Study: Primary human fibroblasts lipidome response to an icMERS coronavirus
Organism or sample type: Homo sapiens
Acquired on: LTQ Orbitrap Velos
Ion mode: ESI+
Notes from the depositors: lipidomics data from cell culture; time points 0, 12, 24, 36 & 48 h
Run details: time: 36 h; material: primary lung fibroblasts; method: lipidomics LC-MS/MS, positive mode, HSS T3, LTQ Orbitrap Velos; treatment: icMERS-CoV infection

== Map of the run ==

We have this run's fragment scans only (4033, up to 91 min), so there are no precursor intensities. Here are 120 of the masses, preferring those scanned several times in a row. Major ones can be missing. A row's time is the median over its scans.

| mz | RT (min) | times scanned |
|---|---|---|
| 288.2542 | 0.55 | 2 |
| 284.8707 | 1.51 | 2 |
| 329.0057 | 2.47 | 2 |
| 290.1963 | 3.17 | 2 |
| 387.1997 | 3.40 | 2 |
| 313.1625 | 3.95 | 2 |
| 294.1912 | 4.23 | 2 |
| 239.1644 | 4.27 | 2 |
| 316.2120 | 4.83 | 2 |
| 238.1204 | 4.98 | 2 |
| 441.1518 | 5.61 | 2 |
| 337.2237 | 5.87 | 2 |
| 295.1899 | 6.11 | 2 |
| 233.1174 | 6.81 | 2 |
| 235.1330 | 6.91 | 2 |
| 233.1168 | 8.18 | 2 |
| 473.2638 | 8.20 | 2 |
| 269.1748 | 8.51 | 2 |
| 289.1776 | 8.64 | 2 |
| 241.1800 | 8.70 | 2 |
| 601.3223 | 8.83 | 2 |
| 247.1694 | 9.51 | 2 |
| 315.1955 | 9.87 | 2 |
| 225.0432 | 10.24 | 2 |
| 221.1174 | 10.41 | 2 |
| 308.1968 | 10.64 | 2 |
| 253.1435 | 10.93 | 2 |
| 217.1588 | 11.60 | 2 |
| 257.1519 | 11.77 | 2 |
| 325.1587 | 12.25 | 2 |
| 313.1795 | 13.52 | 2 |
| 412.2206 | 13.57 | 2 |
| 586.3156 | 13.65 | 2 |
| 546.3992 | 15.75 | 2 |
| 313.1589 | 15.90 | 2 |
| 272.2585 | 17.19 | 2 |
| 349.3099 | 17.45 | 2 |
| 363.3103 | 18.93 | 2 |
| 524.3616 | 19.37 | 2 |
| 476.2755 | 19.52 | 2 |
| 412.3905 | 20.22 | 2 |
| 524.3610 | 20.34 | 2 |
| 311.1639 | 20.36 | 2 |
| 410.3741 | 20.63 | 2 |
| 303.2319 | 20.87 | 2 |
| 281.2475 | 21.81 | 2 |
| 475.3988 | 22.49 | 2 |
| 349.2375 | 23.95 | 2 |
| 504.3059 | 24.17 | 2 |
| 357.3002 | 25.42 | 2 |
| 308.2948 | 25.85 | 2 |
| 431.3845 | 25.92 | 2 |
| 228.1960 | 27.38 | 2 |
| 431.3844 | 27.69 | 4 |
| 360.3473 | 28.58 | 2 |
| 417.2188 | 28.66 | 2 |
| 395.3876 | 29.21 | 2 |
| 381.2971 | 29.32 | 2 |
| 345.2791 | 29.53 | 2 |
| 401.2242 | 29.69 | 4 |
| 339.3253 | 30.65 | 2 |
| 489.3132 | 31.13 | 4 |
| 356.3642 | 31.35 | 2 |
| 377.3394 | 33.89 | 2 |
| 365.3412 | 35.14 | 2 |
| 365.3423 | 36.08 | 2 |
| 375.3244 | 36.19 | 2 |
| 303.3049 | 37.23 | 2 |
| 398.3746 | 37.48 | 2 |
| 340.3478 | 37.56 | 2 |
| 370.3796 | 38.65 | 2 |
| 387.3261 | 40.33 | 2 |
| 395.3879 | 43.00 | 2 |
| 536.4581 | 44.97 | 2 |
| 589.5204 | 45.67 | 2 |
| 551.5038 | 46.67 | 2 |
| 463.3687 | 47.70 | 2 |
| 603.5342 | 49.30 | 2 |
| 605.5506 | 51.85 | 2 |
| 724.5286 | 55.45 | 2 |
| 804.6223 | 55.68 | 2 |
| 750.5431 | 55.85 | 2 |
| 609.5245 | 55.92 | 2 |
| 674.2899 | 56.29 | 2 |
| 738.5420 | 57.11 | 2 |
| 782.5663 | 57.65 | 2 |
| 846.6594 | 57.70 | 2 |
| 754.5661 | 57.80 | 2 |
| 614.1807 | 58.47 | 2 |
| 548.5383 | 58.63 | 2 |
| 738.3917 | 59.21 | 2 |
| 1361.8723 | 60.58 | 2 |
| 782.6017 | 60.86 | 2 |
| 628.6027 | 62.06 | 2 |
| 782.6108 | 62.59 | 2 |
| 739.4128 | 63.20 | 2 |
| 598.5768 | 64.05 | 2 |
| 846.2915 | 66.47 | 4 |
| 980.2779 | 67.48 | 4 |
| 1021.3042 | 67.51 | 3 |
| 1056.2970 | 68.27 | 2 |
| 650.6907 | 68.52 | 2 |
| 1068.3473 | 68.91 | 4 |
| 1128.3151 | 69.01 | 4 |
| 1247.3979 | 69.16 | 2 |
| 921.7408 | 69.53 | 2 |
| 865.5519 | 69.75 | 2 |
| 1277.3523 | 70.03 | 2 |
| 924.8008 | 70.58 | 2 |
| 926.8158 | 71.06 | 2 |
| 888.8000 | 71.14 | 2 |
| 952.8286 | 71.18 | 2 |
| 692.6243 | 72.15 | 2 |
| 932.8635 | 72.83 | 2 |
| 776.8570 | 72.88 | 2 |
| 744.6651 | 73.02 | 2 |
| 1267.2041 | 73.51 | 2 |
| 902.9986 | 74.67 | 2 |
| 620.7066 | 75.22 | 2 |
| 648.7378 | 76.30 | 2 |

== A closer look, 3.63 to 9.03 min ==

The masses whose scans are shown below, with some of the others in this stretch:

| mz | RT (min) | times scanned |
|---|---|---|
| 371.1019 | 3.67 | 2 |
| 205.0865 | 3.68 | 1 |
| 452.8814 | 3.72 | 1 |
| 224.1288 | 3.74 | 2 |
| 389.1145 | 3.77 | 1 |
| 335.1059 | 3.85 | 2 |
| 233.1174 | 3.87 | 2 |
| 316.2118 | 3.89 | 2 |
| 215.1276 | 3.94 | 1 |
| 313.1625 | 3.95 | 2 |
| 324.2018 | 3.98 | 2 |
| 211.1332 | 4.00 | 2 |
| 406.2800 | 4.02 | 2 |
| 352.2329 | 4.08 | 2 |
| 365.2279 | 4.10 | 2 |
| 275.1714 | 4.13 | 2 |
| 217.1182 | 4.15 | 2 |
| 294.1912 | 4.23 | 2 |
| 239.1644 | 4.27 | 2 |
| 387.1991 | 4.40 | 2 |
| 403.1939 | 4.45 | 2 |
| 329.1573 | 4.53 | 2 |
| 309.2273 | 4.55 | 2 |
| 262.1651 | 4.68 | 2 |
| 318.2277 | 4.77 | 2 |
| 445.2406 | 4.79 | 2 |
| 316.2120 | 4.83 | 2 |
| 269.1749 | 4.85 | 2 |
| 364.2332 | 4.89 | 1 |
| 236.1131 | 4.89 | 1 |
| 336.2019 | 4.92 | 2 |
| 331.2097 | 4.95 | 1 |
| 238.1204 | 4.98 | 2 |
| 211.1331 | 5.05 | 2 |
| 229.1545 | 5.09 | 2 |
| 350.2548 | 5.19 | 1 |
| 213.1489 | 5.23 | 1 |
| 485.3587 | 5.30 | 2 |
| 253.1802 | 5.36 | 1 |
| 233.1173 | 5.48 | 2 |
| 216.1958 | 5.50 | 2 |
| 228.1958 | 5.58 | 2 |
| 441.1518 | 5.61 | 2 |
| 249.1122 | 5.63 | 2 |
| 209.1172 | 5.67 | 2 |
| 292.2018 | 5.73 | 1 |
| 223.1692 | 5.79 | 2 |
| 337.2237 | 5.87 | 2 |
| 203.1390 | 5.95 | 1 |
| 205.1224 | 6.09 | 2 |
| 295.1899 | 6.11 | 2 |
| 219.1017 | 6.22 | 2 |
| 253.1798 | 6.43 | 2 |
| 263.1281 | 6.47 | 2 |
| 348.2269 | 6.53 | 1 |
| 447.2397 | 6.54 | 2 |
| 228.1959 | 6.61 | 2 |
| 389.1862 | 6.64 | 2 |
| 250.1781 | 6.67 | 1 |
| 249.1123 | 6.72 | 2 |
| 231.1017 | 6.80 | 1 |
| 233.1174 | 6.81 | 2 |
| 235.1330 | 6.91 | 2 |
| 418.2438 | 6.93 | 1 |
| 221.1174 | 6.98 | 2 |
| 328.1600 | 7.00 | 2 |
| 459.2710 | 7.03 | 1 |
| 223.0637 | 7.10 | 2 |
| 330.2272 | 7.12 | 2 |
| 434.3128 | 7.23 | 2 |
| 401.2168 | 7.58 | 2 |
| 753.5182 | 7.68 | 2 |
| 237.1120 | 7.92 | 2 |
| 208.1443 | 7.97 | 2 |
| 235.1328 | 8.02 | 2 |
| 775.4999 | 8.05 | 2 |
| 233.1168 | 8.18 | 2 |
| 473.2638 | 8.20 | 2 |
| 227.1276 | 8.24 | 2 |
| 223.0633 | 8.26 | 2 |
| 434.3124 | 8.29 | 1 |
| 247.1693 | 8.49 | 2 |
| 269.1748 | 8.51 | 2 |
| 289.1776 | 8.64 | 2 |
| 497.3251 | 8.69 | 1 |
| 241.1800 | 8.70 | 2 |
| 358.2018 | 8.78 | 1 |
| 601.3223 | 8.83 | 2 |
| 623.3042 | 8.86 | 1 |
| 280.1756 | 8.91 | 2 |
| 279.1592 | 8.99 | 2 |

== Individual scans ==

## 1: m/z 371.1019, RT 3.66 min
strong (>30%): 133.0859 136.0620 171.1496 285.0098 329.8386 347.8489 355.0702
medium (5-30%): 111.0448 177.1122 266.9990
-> Likely siloxane background ion.

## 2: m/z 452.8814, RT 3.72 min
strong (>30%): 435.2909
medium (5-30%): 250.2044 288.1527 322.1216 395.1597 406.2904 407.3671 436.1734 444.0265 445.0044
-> Likely inorganic or metal-containing ion. A better scan would help confirm this.

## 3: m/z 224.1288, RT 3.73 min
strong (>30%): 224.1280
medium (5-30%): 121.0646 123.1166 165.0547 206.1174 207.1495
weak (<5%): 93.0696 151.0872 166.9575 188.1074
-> Tentative composition C12H18NO3+. A better scan would help confirm this.
Assigned peaks:
93.0696: C7H9+
121.0646: C8H9O+
123.1166: C9H15+
165.0547: C9H9O3+
188.1074: C12H14NO+
206.1174: C12H16NO2+
224.1280: precursor

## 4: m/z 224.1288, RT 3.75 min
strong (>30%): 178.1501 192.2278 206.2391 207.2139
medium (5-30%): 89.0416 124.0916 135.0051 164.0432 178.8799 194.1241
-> Tentative composition C12H18NO3+. A better scan would help confirm this. Much of the strong signal is not assigned to this ion.

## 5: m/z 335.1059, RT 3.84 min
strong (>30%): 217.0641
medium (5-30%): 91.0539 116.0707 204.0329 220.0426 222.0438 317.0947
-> Formula C16H18N2O4S, ion [M+H]+. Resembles Penicillin G (CC1(C)SC2C(N=C(O)Cc3ccccc3)C(=O)N2C1C(=O)O) but not peak for peak; possibly an isomer. Class: Carboxylic acids and derivatives.
Assigned peaks:
91.0539: C7H7+
116.0707: C5H10NO2+
217.0641: C8H13N2O3S+
220.0426: C11H10NO2S+
317.0947: C16H17N2O3S+

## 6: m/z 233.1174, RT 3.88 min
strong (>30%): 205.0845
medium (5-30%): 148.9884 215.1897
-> Composition C14H17O3+; not identified further. A better scan would help confirm this.

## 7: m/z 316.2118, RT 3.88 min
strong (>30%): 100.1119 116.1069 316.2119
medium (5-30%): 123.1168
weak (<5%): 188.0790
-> Tentative composition C16H30NO5+. A better scan would help confirm this.
Assigned peaks:
100.1119: C6H14N+
116.1069: C6H14NO+
123.1168: C9H15+
316.2119: precursor

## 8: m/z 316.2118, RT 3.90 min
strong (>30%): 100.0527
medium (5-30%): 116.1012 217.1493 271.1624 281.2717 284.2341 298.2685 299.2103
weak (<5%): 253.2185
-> Tentative composition C16H30NO5+.

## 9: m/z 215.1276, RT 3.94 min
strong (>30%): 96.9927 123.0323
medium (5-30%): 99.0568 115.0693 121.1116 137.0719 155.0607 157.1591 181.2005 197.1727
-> Tentative composition C11H19O4+. This ion alone may not settle the call. Much of the strong signal is not assigned to this ion.

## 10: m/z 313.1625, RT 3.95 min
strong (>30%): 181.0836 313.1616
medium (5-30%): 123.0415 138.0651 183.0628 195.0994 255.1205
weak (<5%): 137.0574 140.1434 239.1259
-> Ion C14H26NaO6+, likely [M+Na]+ of C14H26O6; structure open.
Assigned peaks:
123.0415: C5H8NaO2+
137.0574: C6H10NaO2+
181.0836: C8H14NaO3+
183.0628: C7H12NaO4+
195.0994: C9H16NaO3+
239.1259: C11H20NaO4+
255.1205: C11H20NaO5+
313.1616: precursor

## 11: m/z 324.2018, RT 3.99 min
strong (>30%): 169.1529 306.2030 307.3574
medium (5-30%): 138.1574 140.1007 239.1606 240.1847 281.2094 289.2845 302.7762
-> No confident match or formula.

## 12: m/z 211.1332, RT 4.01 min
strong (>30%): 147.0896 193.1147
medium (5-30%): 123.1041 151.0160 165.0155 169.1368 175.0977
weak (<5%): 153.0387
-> Composition C12H19O3+; not identified further. A better scan would help confirm this. Much of the strong signal is not assigned to this ion.

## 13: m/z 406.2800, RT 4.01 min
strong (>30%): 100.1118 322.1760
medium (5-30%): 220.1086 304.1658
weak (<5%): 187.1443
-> By mass alone: 100.1118 C6H14N+. Candidate ion formulas, none certain: C20H40NO7+, score 0.20.

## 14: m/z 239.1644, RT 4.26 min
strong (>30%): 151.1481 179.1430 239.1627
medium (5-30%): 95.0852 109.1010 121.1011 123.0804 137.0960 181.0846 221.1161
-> Composition C14H23O3+; not identified further.
Assigned peaks:
95.0852: C7H11+
109.1010: C8H13+
121.1011: C9H13+
123.0804: C8H11O+
137.0960: C9H13O+
151.1481: C11H19+
179.1430: C12H19O+
239.1627: precursor

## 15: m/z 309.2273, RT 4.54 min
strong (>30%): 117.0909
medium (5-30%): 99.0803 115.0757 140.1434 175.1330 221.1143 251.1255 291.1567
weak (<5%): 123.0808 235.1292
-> Ion C15H33O6+, likely [M+H]+ of C15H32O6; structure open.
Structure candidates for C15H32O6 [M+H]+, most likely first:
PPG (5), CC(O)COC(C)COC(C)COC(C)COC(C)CO (0.26)
OCCCOCCCOCCCOCCCOCCCO (0.06)
CC(O)COCC(C)OC(C)COCC(C)OC(C)CO (0.05)
COC(C)COCC(C)OCCOC(C)COCC(C)O (0.03)
something else (0.60)
Assigned peaks:
99.0803: C6H11O+
115.0757: C6H11O2+
117.0909: C6H13O2+
123.0808: C8H11O+
175.1330: C9H19O3+

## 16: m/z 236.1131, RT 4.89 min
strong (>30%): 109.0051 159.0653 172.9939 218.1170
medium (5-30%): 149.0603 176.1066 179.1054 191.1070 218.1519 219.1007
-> Tentative composition C9H18NO6+. The call may need more than this one scan.

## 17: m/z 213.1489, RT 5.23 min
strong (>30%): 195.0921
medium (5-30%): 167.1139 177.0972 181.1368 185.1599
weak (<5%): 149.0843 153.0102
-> Tentative composition C12H21O3+. A better scan would help confirm this. Much of the strong signal is not assigned to this ion.

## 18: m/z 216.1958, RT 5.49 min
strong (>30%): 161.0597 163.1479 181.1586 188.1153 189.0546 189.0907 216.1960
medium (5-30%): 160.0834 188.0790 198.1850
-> Composition C12H26NO2+; not identified further.

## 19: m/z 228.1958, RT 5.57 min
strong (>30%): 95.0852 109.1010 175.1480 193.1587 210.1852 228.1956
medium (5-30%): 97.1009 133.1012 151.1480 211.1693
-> Composition C13H26NO2+; not identified further. Likely class: Fatty Acyls.
Assigned peaks:
95.0852: C7H11+
97.1009: C7H13+
109.1010: C8H13+
133.1012: C10H13+
151.1480: C11H19+
175.1480: C13H19+
193.1587: C13H21O+
210.1852: C13H24NO+
211.1693: C13H23O2+
228.1956: precursor

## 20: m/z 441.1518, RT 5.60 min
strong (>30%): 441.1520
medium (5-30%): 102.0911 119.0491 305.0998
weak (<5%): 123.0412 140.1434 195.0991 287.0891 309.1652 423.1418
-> Ion C22H26NaO8+, likely [M+Na]+ of C22H26O8; structure open. Likely class: Benzene and substituted derivatives.
Structure candidates for C22H26O8 [M+Na]+, most likely first:
Cc1ccc(C(=O)OCC(O)C(O)C(O)C(O)COC(=O)c2ccc(C)cc2)cc1 (in silico) (0.13)
O=C(Cc1ccccc1)OCC(O)C(O)C(O)C(O)COC(=O)Cc1ccccc1 (0.03)
something else (0.84)
Assigned peaks:
119.0491: C8H7O+
123.0412: C5H8NaO2+
195.0991: C9H16NaO3+
287.0891: C14H16NaO5+
305.0998: C14H18NaO6+
423.1418: C22H24NaO7+
441.1520: precursor

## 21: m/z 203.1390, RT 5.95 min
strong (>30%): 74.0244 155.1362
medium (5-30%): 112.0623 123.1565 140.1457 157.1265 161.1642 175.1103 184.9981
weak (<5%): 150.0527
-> Precursor loses CH4S to 155.1362.

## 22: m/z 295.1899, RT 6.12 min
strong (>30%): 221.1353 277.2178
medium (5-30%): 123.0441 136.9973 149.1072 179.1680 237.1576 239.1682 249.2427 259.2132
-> Composition C17H27O4+; not identified further. A better scan would help confirm this. Much of the strong signal is not assigned to this ion.

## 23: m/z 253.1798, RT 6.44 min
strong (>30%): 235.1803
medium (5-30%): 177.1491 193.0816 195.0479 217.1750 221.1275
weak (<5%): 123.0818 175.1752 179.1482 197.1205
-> Composition C15H25O3+; not identified further. A better scan would help confirm this. Much of the strong signal is not assigned to this ion.

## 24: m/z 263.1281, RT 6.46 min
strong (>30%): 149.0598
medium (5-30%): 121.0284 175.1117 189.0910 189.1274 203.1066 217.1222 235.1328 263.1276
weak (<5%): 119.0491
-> Composition C15H19O4+; not identified further.
Assigned peaks:
119.0491: C8H7O+
121.0284: C7H5O2+
149.0598: C9H9O2+
175.1117: C12H15O+
189.0910: C12H13O2+
189.1274: C13H17O+
203.1066: C13H15O2+
217.1222: C14H17O2+
235.1328: C14H19O3+
263.1276: precursor

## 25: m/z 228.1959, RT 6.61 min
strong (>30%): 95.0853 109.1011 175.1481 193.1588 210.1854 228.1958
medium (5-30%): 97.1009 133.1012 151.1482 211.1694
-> Composition C13H26NO2+; not identified further. Likely class: Fatty Acyls.
Assigned peaks:
95.0853: C7H11+
97.1009: C7H13+
109.1011: C8H13+
133.1012: C10H13+
151.1482: C11H19+
175.1481: C13H19+
193.1588: C13H21O+
210.1854: C13H24NO+
211.1694: C13H23O2+
228.1958: precursor

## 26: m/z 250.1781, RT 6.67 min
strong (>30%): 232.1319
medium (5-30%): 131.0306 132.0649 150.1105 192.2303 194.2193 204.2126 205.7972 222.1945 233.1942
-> Composition C13H25NNaO2+; not identified further. This ion alone may not settle the call. Much of the strong signal is not assigned to this ion.

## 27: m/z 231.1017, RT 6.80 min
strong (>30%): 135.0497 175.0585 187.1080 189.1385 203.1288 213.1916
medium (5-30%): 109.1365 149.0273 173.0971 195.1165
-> Composition C14H15O3+; not identified further. A better scan would help confirm this. Much of the strong signal is not assigned to this ion.

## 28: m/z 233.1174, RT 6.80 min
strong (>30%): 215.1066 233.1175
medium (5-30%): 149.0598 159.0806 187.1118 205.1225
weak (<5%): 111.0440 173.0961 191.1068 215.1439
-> Composition C14H17O3+; not identified further.
Assigned peaks:
111.0440: C6H7O2+
149.0598: C9H9O2+
159.0806: C11H11O+
173.0961: C12H13O+
187.1118: C13H15O+
191.1068: C12H15O2+
205.1225: C13H17O2+
215.1066: C14H15O2+
233.1175: precursor

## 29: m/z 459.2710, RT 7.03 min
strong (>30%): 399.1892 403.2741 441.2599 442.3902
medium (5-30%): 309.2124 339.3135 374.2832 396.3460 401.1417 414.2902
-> Tentative composition C25H40NaO6+. Much of the strong signal is not assigned to this ion.

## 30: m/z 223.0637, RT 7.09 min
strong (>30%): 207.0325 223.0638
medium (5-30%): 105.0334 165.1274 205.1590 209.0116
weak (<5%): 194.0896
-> Likely siloxane background ion.

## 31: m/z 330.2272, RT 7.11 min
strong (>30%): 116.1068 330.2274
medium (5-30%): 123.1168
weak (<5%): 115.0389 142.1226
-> Ion C17H32NO5+, likely [M+H]+ of C17H31NO5; structure open. Likely class: Fatty Acyls.
Structure candidates for C17H31NO5 [M+H]+, most likely first:
COCCN1C(C)(C)CC(OC(=O)CCCC(=O)O)CC1(C)C (in silico) (0.09)
COCCN1C(C)(C)CC(OC(=O)CCC(=O)OC)CC1(C)C (in silico) (0.06)
something else (0.85)
Assigned peaks:
115.0389: C5H7O3+
116.1068: C6H14NO+
123.1168: C9H15+
142.1226: C8H16NO+
330.2274: precursor

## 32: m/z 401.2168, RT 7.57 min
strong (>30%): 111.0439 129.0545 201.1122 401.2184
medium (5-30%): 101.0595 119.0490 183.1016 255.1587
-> Composition C20H33O8+; not identified further. Likely class: Carboxylic acids and derivatives.
Assigned peaks:
101.0595: C5H9O2+
111.0439: C6H7O2+
119.0490: C8H7O+
129.0545: C6H9O3+
183.1016: C10H15O3+
201.1122: C10H17O4+
255.1587: C14H23O4+
401.2184: precursor

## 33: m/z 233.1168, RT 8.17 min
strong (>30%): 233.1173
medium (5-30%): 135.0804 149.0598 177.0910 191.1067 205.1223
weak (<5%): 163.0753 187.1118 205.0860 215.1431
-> Composition C14H17O3+; not identified further.
Assigned peaks:
135.0804: C9H11O+
149.0598: C9H9O2+
163.0753: C10H11O2+
177.0910: C11H13O2+
187.1118: C13H15O+
191.1067: C12H15O2+
205.0860: C12H13O3+
205.1223: C13H17O2+
233.1173: precursor

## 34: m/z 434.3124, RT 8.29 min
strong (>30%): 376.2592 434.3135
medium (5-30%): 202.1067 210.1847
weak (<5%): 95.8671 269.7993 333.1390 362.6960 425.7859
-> Unknown.

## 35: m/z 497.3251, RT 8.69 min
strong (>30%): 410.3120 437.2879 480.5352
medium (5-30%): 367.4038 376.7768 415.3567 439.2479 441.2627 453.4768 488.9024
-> Precursor loses C4H8 to 441.2627.

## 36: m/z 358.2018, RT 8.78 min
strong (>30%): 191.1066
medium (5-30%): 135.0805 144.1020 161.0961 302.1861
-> [M+NH4]+ of C21H24O4, probably Bisphenol A diglycidyl ether, CC(C)(c1ccc(OCC2CO2)cc1)c1ccc(OCC2CO2)cc1. Likely class: Benzene and substituted derivatives.
Structure candidates for C21H24O4 [M+NH4]+, most likely first:
Bisphenol A diglycidyl ether, CC(C)(c1ccc(OCC2CO2)cc1)c1ccc(OCC2CO2)cc1 (0.88)
something else (0.12)
Assigned peaks:
135.0805: C9H11O+
161.0961: C11H13O+
191.1066: C12H15O2+ (piece *C(C)(C)c1ccc(OCC2CO2)cc1)

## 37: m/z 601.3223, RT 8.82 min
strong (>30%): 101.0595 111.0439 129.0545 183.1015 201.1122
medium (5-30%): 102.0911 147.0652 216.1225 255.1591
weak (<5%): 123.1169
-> [M+H]+ of C30H48O12; probably (AA-BD)3 cyclic, O=C1CCCCC(=O)OCCCCOC(=O)CCCCC(=O)OCCCCOC(=O)CCCCC(=O)OCCCCO1 or a near isomer.
Structure candidates for C30H48O12 [M+H]+, most likely first:
(AA-BD)3 cyclic, O=C1CCCCC(=O)OCCCCOC(=O)CCCCC(=O)OCCCCOC(=O)CCCCC(=O)OCCCCO1 (0.35)
something else (0.65)
Assigned peaks:
101.0595: C5H9O2+
111.0439: C6H7O2+
123.1169: C9H15+
129.0545: C6H9O3+
147.0652: C6H11O4+
183.1015: C10H15O3+
201.1122: C10H17O4+
255.1591: C14H23O4+

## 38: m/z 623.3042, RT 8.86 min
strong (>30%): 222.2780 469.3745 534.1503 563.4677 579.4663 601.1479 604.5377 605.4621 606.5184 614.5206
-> Elutes with scan 37, and together they fit one molecule, C30H48O12, as [M+H]+ there and [M+Na]+ here. That would make the ion C30H48NaO12+.

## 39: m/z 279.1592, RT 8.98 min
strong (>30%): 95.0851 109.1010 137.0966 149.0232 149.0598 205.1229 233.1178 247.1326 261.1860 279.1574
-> Composition C16H23O4+; not identified further.
Assigned peaks:
95.0851: C7H11+
109.1010: C8H13+
137.0966: C9H13O+
149.0232: C8H5O3+
149.0598: C9H9O2+
205.1229: C13H17O2+
233.1178: C14H17O3+
247.1326: C15H19O3+
279.1574: precursor

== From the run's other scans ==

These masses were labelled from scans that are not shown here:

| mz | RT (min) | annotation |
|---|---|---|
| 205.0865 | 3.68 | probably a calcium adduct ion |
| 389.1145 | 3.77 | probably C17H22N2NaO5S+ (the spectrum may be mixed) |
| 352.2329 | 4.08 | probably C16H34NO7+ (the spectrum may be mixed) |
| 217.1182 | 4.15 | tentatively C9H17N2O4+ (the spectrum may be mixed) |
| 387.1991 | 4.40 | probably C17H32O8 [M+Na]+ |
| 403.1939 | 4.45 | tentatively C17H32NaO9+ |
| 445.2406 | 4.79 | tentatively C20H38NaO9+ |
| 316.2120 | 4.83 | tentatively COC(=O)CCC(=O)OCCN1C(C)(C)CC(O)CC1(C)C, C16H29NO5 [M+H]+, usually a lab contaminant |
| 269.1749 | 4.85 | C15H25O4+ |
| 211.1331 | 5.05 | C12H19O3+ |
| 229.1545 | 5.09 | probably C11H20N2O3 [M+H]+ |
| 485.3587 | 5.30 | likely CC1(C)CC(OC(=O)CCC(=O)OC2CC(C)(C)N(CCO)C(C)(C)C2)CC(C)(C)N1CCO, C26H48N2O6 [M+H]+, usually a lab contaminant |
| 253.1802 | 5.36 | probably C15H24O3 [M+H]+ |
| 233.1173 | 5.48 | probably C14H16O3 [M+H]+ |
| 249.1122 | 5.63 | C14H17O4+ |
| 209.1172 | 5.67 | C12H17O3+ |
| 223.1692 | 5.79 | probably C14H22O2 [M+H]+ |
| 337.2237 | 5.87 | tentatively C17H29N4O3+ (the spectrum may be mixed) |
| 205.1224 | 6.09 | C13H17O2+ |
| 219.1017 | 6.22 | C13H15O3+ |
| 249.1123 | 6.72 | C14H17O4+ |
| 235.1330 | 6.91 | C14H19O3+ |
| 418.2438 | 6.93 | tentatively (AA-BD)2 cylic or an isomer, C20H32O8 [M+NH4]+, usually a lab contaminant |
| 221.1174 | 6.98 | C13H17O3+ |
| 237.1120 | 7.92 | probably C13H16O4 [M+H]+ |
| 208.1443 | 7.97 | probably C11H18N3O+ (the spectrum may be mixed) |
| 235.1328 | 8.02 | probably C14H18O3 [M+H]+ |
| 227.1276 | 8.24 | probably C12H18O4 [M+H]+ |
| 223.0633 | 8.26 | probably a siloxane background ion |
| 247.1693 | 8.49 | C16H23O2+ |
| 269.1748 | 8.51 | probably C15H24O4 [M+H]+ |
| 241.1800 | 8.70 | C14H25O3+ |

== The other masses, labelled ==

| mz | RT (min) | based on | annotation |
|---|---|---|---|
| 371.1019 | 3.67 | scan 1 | probably a siloxane background ion |
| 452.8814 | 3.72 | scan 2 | probably an inorganic or metal-containing ion |
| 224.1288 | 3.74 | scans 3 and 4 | tentatively C12H18NO3+ |
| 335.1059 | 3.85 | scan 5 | tentatively Penicillin G or an isomer, C16H18N2O4S [M+H]+ |
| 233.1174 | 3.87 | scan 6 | probably C14H17O3+ |
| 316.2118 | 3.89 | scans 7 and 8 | tentatively C16H30NO5+ |
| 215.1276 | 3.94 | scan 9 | tentatively C11H19O4+ (the spectrum may be mixed) |
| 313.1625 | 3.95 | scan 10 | probably C14H26O6 [M+Na]+ |
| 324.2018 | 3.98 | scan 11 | unassigned |
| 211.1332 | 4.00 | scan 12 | probably C12H19O3+ (the spectrum may be mixed) |
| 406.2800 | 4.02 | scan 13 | unassigned |
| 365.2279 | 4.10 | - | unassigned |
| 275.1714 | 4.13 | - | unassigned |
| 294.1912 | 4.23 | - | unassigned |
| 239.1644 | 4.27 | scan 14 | C14H23O3+ |
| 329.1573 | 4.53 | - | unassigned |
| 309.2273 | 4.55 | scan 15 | probably C15H32O6 [M+H]+ |
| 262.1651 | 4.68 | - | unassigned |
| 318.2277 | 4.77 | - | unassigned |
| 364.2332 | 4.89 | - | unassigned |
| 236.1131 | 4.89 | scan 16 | tentatively C9H18NO6+ |
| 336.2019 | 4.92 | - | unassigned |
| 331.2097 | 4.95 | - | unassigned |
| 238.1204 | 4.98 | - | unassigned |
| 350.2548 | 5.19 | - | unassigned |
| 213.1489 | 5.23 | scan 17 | tentatively C12H21O3+ (the spectrum may be mixed) |
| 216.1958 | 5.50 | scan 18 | probably C12H26NO2+ |
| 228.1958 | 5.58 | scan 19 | C13H26NO2+ |
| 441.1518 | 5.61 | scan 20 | probably C22H26O8 [M+Na]+ |
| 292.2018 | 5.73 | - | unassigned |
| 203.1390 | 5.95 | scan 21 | unassigned |
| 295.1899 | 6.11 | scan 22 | probably C17H27O4+ (the spectrum may be mixed) |
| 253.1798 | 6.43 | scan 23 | probably C15H25O3+ (the spectrum may be mixed) |
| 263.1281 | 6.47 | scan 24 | C15H19O4+ |
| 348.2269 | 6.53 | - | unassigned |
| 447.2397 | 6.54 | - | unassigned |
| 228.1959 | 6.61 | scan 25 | C13H26NO2+ |
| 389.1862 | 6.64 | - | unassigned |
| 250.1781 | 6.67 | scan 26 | probably C13H25NNaO2+ (the spectrum may be mixed) |
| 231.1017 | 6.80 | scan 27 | probably C14H15O3+ (the spectrum may be mixed) |
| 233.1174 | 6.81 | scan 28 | C14H17O3+ |
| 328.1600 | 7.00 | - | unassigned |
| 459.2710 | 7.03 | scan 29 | tentatively C25H40NaO6+ (the spectrum may be mixed) |
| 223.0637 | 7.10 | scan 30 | probably a siloxane background ion |
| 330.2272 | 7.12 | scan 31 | probably C17H31NO5 [M+H]+ |
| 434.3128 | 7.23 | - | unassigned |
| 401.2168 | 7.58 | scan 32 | C20H33O8+ |
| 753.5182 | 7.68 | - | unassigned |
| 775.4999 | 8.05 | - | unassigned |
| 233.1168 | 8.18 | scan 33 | C14H17O3+ |
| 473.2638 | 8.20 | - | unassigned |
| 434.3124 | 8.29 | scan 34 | unassigned |
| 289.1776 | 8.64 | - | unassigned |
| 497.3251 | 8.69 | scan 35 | unassigned |
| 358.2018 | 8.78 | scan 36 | likely Bisphenol A diglycidyl ether, C21H24O4 [M+NH4]+, usually a lab contaminant |
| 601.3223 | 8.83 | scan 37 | likely (AA-BD)3 cyclic or an isomer, C30H48O12 [M+H]+, usually a lab contaminant |
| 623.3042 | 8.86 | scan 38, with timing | probably [M+Na]+ of the molecule that gives 601.3223 (likely (AA-BD)3 cyclic or an isomer), usually a lab contaminant |
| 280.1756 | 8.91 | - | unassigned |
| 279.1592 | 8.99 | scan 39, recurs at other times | C16H23O4+ (perhaps background, or a peak's tail) |

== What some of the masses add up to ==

- At 8.83 min, 2 masses probably come from one molecule, likely (AA-BD)3 cyclic or an isomer (C30H48O12), usually a lab contaminant: 601.3223 [M+H]+ and 623.3042 [M+Na]+.